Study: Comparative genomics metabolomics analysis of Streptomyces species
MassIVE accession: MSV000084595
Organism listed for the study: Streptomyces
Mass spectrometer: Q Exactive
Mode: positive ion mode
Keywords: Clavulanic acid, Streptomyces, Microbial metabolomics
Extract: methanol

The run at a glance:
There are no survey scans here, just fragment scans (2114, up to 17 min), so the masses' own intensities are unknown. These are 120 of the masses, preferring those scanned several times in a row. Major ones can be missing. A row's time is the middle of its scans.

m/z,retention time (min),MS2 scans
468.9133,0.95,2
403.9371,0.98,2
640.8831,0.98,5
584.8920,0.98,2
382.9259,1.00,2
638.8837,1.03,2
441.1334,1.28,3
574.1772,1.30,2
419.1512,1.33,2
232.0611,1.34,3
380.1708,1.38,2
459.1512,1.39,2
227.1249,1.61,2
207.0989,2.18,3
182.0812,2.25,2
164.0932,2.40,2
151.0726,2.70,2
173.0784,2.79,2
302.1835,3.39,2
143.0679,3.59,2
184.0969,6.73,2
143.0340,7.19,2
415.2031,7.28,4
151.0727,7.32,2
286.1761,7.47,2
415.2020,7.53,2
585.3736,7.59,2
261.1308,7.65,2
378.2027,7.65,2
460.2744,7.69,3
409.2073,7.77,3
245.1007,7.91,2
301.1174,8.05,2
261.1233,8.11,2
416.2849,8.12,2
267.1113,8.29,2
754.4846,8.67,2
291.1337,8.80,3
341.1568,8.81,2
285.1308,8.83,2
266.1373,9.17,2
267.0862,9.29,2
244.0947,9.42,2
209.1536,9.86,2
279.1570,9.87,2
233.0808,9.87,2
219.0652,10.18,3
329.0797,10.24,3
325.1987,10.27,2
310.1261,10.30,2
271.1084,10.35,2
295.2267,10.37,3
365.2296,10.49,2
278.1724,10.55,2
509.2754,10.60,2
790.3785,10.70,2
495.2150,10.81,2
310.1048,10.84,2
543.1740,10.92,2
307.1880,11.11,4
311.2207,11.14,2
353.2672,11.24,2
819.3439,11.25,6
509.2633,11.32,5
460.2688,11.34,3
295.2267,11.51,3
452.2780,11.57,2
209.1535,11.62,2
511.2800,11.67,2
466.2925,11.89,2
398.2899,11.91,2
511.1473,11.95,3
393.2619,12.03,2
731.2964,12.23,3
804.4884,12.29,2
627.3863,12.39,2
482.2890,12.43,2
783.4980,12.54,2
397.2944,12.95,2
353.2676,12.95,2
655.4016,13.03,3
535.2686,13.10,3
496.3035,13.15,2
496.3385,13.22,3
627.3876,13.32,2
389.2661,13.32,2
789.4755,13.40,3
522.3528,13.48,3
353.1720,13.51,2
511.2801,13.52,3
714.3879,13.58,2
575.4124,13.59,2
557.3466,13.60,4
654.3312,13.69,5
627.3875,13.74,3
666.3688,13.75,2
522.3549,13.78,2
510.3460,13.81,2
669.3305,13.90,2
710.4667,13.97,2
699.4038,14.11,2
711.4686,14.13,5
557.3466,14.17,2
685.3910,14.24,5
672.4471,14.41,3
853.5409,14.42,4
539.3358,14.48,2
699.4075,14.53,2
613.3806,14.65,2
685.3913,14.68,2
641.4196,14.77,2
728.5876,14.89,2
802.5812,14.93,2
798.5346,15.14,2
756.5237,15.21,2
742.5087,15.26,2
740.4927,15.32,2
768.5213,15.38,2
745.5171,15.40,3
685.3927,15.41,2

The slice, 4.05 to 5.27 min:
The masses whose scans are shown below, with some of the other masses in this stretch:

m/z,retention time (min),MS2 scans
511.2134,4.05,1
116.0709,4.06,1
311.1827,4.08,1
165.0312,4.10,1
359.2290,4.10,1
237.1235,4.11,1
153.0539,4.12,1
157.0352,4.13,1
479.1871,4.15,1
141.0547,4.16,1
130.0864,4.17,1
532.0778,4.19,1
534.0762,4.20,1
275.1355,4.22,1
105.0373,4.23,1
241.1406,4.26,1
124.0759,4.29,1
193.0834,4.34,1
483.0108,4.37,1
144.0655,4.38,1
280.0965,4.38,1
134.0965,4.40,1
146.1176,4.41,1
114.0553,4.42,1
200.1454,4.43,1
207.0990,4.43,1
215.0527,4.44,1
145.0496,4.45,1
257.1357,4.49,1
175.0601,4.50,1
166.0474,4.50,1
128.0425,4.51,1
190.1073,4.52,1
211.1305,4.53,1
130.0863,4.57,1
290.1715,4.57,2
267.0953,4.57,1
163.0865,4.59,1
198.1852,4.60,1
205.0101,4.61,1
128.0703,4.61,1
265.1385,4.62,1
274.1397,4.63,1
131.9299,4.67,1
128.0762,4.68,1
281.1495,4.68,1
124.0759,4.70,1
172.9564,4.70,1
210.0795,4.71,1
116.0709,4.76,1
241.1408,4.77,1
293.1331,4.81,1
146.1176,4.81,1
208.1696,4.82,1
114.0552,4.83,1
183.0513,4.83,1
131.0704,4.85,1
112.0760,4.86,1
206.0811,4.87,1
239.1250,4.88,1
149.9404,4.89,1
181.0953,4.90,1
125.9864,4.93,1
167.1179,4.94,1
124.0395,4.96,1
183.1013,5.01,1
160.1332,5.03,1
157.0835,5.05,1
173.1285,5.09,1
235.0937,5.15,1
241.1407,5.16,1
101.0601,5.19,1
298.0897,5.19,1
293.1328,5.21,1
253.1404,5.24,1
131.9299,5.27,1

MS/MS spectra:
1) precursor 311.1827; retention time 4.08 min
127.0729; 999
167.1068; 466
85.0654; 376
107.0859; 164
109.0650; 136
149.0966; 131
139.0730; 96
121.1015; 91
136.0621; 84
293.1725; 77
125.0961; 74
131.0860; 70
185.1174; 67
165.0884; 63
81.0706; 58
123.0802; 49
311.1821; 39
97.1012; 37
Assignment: Tentative formulas, best first: C13H23N6O3+, score 0.84; C15H28NaO5+, score 0.11. Under C13H23N6O3+: fragments: 293.1725 C13H21N6O2+, 165.0884 C6H9N6+, 136.0621 C5H6N5+, 125.0961 C8H13O+, 123.0802 C8H11O+, 121.1015 C9H13+, 109.0650 C7H9O+, 107.0859 C8H11+, 85.0654 C5H9O+, 81.0706 C6H9+.

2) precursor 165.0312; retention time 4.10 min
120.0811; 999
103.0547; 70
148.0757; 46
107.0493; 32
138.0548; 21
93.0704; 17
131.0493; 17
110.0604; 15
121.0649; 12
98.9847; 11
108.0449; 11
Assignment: Unassigned.

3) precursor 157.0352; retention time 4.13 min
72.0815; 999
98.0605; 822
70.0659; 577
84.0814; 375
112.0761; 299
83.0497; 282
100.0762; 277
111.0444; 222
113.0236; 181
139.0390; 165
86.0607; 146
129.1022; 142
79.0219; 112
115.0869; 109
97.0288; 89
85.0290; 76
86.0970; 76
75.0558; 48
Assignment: Small ions: 86.0607 C4H8NO+.

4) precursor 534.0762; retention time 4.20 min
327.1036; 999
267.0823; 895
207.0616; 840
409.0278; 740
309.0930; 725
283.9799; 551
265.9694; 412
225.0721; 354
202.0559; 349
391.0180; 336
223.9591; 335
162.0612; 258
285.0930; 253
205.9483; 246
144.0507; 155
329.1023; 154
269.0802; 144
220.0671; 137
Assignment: No confident match or formula.

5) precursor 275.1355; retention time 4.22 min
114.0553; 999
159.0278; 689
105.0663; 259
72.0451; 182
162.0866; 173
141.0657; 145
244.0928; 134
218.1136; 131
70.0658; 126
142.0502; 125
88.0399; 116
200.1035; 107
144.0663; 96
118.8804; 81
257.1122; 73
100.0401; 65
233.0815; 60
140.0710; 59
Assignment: Ion C10H19N4O5+, likely [M+H]+ of C10H18N4O5; structure open. This scan alone may not settle the call. Confidence 0.75.
Peak assignments:
- 244.0928 C9H14N3O5+ loss of CH5N
- 218.1136 C8H16N3O4+ loss of C2H3NO
- 200.1035 C8H14N3O3+ loss of C2H5NO2
- 159.0278 C4H5N3O4+•
- 144.0663 C6H10NO3+
- 142.0502 C6H8NO3+
- 141.0657 C6H9N2O2+
- 140.0710 C7H10NO2+
- 114.0553 C5H8NO2+
- 105.0663 C3H9N2O2+
- 100.0401 C4H6NO2+
- 88.0399 C3H6NO2+
- 72.0451 C3H6NO+
- 70.0658 C4H8N+

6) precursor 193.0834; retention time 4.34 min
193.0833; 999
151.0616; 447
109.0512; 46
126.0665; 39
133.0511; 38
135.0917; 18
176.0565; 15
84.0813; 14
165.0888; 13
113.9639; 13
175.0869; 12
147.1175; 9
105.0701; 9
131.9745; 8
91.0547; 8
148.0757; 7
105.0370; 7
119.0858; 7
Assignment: Tentative composition C7H9N6O+. Confidence 0.51.
Peak assignments:
- 193.0833 C7H9N6O+ precursor
- 151.0616 C6H7N4O+ loss of CH2N2
- 133.0511 C6H5N4+ loss of CH4N2O
- 126.0665 C5H8N3O+ loss of C2HN3
- 109.0512 C4H5N4+ loss of C3H4N2O

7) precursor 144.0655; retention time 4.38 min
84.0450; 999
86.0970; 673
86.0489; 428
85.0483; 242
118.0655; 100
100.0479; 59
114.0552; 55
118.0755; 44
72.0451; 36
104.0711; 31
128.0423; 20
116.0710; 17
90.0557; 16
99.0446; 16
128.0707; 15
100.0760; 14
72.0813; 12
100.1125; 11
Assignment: The ion is C6H10NO3+. Much of the strong signal is not assigned to this ion.

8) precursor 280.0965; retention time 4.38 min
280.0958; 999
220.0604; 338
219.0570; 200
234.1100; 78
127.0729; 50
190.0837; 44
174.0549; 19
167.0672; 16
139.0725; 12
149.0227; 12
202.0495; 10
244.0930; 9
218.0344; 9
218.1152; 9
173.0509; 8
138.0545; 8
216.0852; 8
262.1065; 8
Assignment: Likely calcium adduct ion: CaC11H18N3O3+. Confidence 0.67.

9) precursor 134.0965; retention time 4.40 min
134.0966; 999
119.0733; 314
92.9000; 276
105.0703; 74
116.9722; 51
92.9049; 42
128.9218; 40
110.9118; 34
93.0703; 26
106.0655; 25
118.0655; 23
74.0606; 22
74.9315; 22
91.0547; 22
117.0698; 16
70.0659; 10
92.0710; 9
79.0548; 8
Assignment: [M+H-H2O]+ of C9H13NO, probably Halostachine, CNCC(O)c1ccccc1.

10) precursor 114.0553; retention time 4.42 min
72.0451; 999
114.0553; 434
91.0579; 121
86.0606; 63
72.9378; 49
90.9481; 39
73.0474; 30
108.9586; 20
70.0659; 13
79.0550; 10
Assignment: Ion C5H8NO2+, likely [M+H]+ of C5H7NO2; structure open. Confidence 0.87.
Peak assignments:
- 114.0553 C5H8NO2+ precursor
- 86.0606 C4H8NO+ loss of CO
- 72.0451 C3H6NO+ loss of C2H2O

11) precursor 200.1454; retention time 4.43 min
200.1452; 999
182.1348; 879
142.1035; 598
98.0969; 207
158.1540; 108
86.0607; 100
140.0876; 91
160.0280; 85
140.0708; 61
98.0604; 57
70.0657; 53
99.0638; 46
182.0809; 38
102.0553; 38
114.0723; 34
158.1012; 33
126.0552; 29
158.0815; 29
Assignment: Neutral losses: H2O to 182.1348. Small ions: 98.0969 C6H12N+, 70.0657 C4H8N+.

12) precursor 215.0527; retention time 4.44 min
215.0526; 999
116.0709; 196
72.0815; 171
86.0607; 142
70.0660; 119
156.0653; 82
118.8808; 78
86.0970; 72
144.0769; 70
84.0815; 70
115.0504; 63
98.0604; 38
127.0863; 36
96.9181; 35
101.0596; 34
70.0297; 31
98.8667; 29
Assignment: Small ions: 144.0769 C5H10N3O2+, 101.0596 C5H9O2+.

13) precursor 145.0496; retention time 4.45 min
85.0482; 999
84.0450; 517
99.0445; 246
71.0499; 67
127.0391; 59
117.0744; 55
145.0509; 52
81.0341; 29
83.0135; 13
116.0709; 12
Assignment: The ion is C6H9O4+.

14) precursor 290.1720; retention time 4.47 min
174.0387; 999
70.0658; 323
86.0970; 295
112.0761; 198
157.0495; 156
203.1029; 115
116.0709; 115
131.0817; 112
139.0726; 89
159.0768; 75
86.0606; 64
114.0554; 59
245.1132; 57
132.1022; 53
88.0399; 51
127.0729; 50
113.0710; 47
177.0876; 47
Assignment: Tentative composition C12H24N3O5+. This scan alone may not settle the call. Confidence 0.71.
Chance of each structure for C12H23N3O5 [M+H]+:
- Ile-Ser-Ala, CCC(C)C(N)C(=O)NC(CO)C(=O)NC(C)C(=O)O: 0.29
- Leu-Ser-Ala, CC(C)CC(N)C(=O)NC(CO)C(=O)NC(C)C(=O)O: 0.06
- not listed: 0.65
Peak assignments:
- 245.1132 C10H17N2O5+ loss of C2H7N
- 203.1029 C8H15N2O4+ loss of C4H9NO
- 177.0876 C6H13N2O4+
- 159.0768 C6H11N2O3+
- 157.0495 C7H9O4+
- 139.0726 C3H11N2O4+
- 132.1022 C6H14NO2+
- 131.0817 C5H11N2O2+
- 116.0709 C5H10NO2+
- 114.0554 C5H8NO2+
- 113.0710 C5H9N2O+
- 112.0761 C6H10NO+
- 88.0399 C3H6NO2+
- 86.0970 C5H12N+
- 86.0606 C4H8NO+
- 70.0658 C4H8N+

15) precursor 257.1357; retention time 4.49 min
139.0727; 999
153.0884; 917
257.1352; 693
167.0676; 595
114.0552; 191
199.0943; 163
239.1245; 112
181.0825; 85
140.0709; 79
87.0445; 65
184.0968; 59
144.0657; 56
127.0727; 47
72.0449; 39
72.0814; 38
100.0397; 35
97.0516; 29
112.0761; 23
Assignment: Small ions: 87.0445 C4H7O2+.

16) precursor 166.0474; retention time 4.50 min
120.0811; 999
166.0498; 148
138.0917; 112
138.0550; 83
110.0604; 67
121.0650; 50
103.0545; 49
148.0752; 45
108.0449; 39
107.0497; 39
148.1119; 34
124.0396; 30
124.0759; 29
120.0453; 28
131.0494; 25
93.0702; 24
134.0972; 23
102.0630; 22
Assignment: Tentative composition C8H8NO3+. Much of the strong signal is not assigned to this ion.

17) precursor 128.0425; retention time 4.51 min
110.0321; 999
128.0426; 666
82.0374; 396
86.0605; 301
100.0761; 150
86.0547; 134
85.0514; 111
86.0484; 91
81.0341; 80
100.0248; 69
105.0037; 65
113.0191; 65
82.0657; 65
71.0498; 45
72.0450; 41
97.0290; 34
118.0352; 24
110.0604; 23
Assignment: Tentative composition C6H7O3+. The selected precursor is its M+1 isotope peak.

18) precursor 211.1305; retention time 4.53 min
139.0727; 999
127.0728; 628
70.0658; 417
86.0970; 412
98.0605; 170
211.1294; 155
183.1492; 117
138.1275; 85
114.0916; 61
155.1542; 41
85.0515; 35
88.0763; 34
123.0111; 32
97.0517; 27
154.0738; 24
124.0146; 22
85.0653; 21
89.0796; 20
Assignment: Small ions: 138.1275 C9H16N+, 86.0970 C5H12N+. Often a marker: 86.0970 (leucine or isoleucine immonium); isomers are possible.

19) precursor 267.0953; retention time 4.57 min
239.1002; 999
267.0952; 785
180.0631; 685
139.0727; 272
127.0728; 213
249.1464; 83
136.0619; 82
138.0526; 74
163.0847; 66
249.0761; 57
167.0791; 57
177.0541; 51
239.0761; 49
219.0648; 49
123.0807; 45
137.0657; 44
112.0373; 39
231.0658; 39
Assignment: Tentative composition C10H16N2NaO5+. This ion alone may not settle the call. Confidence 0.69.
Peak assignments:
- 267.0952 C10H16N2NaO5+ precursor
- 239.1002 C9H16N2NaO4+ loss of CO
- 180.0631 C7H11NNaO3+ loss of C3H5NO2
- 177.0541 C10H9O3+
- 167.0791 C6H12N2NaO2+
- 163.0847 C7H12N2NaO+
- 139.0727 C6H12NaO2+
- 138.0526 C5H9NNaO2+
- 127.0728 C5H12NaO2+
- 123.0807 C8H11O+

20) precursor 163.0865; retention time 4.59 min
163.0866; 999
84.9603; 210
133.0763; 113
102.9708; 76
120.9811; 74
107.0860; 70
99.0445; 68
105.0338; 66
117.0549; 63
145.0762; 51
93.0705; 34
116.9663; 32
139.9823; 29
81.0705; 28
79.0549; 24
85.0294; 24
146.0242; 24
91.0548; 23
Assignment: Tentative composition C9H11N2O+. This scan alone may not settle the call.

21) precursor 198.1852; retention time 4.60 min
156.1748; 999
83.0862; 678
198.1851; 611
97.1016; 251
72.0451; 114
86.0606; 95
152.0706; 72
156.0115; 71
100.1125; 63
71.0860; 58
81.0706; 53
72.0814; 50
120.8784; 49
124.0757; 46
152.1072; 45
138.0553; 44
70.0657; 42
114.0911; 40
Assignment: Ion C12H24NO+, likely [M+H]+ of C12H23NO; structure open. Confidence 0.85.
Peak assignments:
- 198.1851 C12H24NO+ precursor
- 156.1748 C10H22N+ loss of C2H2O
- 100.1125 C6H14N+ loss of C6H10O
- 97.1016 C7H13+
- 86.0606 C4H8NO+
- 83.0862 C6H11+
- 81.0706 C6H9+
- 72.0814 C4H10N+
- 72.0451 C3H6NO+
- 71.0860 C5H11+
- 70.0657 C4H8N+

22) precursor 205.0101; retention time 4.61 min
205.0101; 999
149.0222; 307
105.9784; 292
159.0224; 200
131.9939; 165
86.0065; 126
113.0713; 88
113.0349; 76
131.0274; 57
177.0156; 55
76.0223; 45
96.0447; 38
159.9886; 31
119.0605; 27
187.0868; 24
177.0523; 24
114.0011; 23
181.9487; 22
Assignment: Tentative composition C6H9N2O2S2+. Confidence 0.69.
Peak assignments:
- 205.0101 C6H9N2O2S2+ precursor
- 177.0156 C5H9N2OS2+ loss of CO
- 159.9886 C5H6NOS2+ loss of CH3NO
- 159.0224 C5H7N2O2S+ loss of CH2S
- 131.9939 C4H6NS2+ loss of C2H3NO2
- 131.0274 C4H7N2OS+ loss of C2H2OS
- 114.0011 C4H4NOS+ loss of C2H5NOS
- 113.0713 C5H9N2O+ loss of COS2
- 113.0349 C4H5N2O2+ loss of C2H4S2
- 105.9784 C2H4NS2+ loss of C4H5NO2
- 96.0447 C5H6NO+
- 86.0065 C3H4NS+
- 76.0223 C2H6NS+

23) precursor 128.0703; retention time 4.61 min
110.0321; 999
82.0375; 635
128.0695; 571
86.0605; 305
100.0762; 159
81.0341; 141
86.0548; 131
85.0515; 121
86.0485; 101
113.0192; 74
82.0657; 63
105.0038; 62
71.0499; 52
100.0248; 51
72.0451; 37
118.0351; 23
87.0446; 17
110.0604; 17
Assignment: Neutral losses: CO to 100.0762, C2H2O to 86.0605. Small ions: 100.0762 C5H10NO+, 86.0605 C4H8NO+, 82.0657 C5H8N+, 81.0341 C5H5O+, 71.0499 C4H7O+.

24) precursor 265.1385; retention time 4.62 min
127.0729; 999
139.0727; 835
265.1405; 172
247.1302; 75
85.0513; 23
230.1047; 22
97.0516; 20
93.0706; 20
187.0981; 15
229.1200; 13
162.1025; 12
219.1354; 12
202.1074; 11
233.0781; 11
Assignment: Tentatively Nc1nc(N)nc(NCNc2nc(N)nc(N)n2)n1 or a related isomer (C7H12N12, [M+H]+). Confidence 0.51.
Chance of each structure for C7H12N12 [M+H]+:
- Nc1nc(N)nc(NCNc2nc(N)nc(N)n2)n1: 0.42
- not listed: 0.58

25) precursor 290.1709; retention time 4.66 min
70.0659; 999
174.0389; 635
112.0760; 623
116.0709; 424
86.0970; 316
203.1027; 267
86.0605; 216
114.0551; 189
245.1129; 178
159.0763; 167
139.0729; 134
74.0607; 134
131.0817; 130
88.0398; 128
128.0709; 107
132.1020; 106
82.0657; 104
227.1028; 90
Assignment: Tentatively Ile-Ser-Ala, CCC(C)C(N)C(=O)NC(CO)C(=O)NC(C)C(=O)O or a related isomer (C12H23N3O5, [M+H]+). Confidence 0.51. Class: Polypeptides. This scan alone may not settle the call.
Chance of each structure for C12H23N3O5 [M+H]+:
- Ile-Ser-Ala, CCC(C)C(N)C(=O)NC(CO)C(=O)NC(C)C(=O)O: 0.37
- Leu-Ser-Ala, CC(C)CC(N)C(=O)NC(CO)C(=O)NC(C)C(=O)O: 0.08
- not listed: 0.55
Peak assignments:
- 245.1129 C10H17N2O5+ loss of C2H7N
- 227.1028 C10H15N2O4+
- 203.1027 C8H15N2O4+ loss of C4H9NO
- 159.0763 C6H11N2O3+
- 132.1020 C6H14NO2+
- 131.0817 C5H11N2O2+
- 128.0709 C6H10NO2+
- 116.0709 C5H10NO2+
- 114.0551 C5H8NO2+
- 112.0760 C6H10NO+
- 88.0398 C3H6NO2+
- 86.0970 C5H12N+
- 86.0605 C4H8NO+
- 82.0657 C5H8N+
- 74.0607 C3H8NO+
- 70.0659 C4H8N+

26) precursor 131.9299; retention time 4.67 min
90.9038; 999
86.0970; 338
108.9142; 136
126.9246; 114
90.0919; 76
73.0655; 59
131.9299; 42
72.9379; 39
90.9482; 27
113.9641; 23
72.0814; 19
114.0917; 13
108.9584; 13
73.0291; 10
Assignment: Reads as inorganic or metal-containing ion. Confidence 0.80.

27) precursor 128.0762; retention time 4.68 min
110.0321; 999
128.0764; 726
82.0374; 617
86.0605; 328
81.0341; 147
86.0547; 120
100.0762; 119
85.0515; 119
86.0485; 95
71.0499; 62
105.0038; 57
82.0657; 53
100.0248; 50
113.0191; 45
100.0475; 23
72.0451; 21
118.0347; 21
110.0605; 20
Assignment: No confident match or formula.

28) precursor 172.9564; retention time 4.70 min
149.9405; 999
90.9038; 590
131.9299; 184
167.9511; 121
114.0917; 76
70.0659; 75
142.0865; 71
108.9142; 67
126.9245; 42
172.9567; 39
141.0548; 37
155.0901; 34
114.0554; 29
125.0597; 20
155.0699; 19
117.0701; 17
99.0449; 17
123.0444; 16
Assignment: Reads as inorganic or metal-containing ion. Confidence 0.80.

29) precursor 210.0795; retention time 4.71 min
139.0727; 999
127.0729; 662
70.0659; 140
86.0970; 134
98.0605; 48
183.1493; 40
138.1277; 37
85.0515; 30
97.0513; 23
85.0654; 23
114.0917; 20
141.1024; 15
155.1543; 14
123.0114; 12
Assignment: Tentative composition C7H16NO4S+. This scan alone may not settle the call. Much of the strong signal is not assigned to this ion.

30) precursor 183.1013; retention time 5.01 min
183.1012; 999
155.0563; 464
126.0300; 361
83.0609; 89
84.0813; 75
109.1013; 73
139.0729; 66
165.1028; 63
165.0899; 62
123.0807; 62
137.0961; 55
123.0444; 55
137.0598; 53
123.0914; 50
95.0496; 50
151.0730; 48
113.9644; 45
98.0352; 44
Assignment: Neutral losses: CH2O2 to 137.0961, C2H6O to 137.0598, C2H4O2 to 123.0807, C2H2O3 to 109.1013. Small ions: 137.0961 C9H13O+, 123.0914 C7H11N2+, 123.0807 C8H11O+, 123.0444 C7H7O2+, 109.1013 C8H13+, 95.0496 C6H7O+.

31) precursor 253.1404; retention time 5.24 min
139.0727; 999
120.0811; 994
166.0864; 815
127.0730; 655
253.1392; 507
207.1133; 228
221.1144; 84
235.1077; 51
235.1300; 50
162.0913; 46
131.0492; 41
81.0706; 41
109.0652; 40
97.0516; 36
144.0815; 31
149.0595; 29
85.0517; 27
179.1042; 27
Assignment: Possibly a dimer of the ion at 127.0730.

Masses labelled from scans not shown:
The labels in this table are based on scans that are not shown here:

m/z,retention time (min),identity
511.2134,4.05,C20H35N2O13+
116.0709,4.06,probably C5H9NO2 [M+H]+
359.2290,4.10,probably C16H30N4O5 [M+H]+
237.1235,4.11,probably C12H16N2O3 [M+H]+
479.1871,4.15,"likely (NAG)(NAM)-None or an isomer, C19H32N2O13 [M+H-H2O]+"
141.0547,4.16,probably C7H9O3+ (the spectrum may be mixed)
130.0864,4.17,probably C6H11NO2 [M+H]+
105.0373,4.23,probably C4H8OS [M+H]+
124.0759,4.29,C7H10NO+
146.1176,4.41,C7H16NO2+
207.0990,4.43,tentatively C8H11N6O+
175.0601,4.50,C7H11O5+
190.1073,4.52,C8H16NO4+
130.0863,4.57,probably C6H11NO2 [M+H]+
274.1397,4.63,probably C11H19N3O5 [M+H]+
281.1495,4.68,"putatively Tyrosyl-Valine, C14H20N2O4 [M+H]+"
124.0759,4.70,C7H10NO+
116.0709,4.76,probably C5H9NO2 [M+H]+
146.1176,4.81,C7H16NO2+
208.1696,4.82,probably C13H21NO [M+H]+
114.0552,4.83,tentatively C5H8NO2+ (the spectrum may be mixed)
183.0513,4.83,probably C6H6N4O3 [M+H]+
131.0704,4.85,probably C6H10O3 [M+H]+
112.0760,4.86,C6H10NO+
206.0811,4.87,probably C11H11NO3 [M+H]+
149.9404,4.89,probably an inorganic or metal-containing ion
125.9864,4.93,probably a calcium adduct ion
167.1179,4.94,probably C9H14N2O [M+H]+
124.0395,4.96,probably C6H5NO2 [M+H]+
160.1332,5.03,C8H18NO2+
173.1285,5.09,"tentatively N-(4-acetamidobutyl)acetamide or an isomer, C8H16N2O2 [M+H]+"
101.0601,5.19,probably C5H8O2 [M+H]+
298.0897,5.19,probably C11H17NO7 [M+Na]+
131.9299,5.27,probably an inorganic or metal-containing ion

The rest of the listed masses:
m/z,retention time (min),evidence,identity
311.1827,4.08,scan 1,unknown
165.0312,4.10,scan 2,unknown
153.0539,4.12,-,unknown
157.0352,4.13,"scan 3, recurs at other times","unknown (perhaps background, or a peak's tail)"
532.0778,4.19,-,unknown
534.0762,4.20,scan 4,unknown
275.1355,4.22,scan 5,probably C10H18N4O5 [M+H]+
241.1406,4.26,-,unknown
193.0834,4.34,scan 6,tentatively C7H9N6O+
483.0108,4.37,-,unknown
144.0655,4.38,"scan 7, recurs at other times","probably C6H10NO3+ (the spectrum may be mixed) (perhaps background, or a peak's tail)"
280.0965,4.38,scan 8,probably a calcium adduct ion
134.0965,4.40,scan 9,"likely Halostachine, C9H13NO [M+H-H2O]+"
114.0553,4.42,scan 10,probably C5H7NO2 [M+H]+
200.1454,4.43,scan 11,unknown
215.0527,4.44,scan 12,unknown
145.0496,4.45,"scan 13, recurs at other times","probably C6H9O4+ (perhaps background, or a peak's tail)"
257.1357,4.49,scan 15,unknown
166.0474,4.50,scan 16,tentatively C8H8NO3+ (the spectrum may be mixed)
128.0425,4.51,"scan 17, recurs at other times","perhaps an isotope peak of C6H7O3+ (perhaps background, or a peak's tail)"
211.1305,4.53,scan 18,unknown
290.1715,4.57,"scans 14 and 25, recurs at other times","tentatively Ile-Ser-Ala or an isomer, C12H23N3O5 [M+H]+ (perhaps background, or a peak's tail)"
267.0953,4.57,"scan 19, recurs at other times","tentatively C10H16N2NaO5+ (perhaps background, or a peak's tail)"
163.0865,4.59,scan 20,tentatively C9H11N2O+
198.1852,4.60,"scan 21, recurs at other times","probably C12H23NO [M+H]+ (perhaps background, or a peak's tail)"
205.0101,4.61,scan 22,tentatively C6H9N2O2S2+
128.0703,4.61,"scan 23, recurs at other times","unknown (perhaps background, or a peak's tail)"
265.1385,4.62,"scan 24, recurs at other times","tentatively Nc1nc(N)nc(NCNc2nc(N)nc(N)n2)n1 or an isomer, C7H12N12 [M+H]+, usually a lab contaminant (perhaps background, or a peak's tail)"
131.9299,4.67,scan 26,probably an inorganic or metal-containing ion
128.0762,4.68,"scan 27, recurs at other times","unknown (perhaps background, or a peak's tail)"
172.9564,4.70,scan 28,probably an inorganic or metal-containing ion
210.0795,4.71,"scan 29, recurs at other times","tentatively C7H16NO4S+ (the spectrum may be mixed) (perhaps background, or a peak's tail)"
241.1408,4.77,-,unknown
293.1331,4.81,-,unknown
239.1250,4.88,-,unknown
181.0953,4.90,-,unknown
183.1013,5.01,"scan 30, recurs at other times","unknown (perhaps background, or a peak's tail)"
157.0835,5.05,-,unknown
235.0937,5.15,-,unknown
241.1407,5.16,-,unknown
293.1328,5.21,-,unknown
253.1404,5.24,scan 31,unknown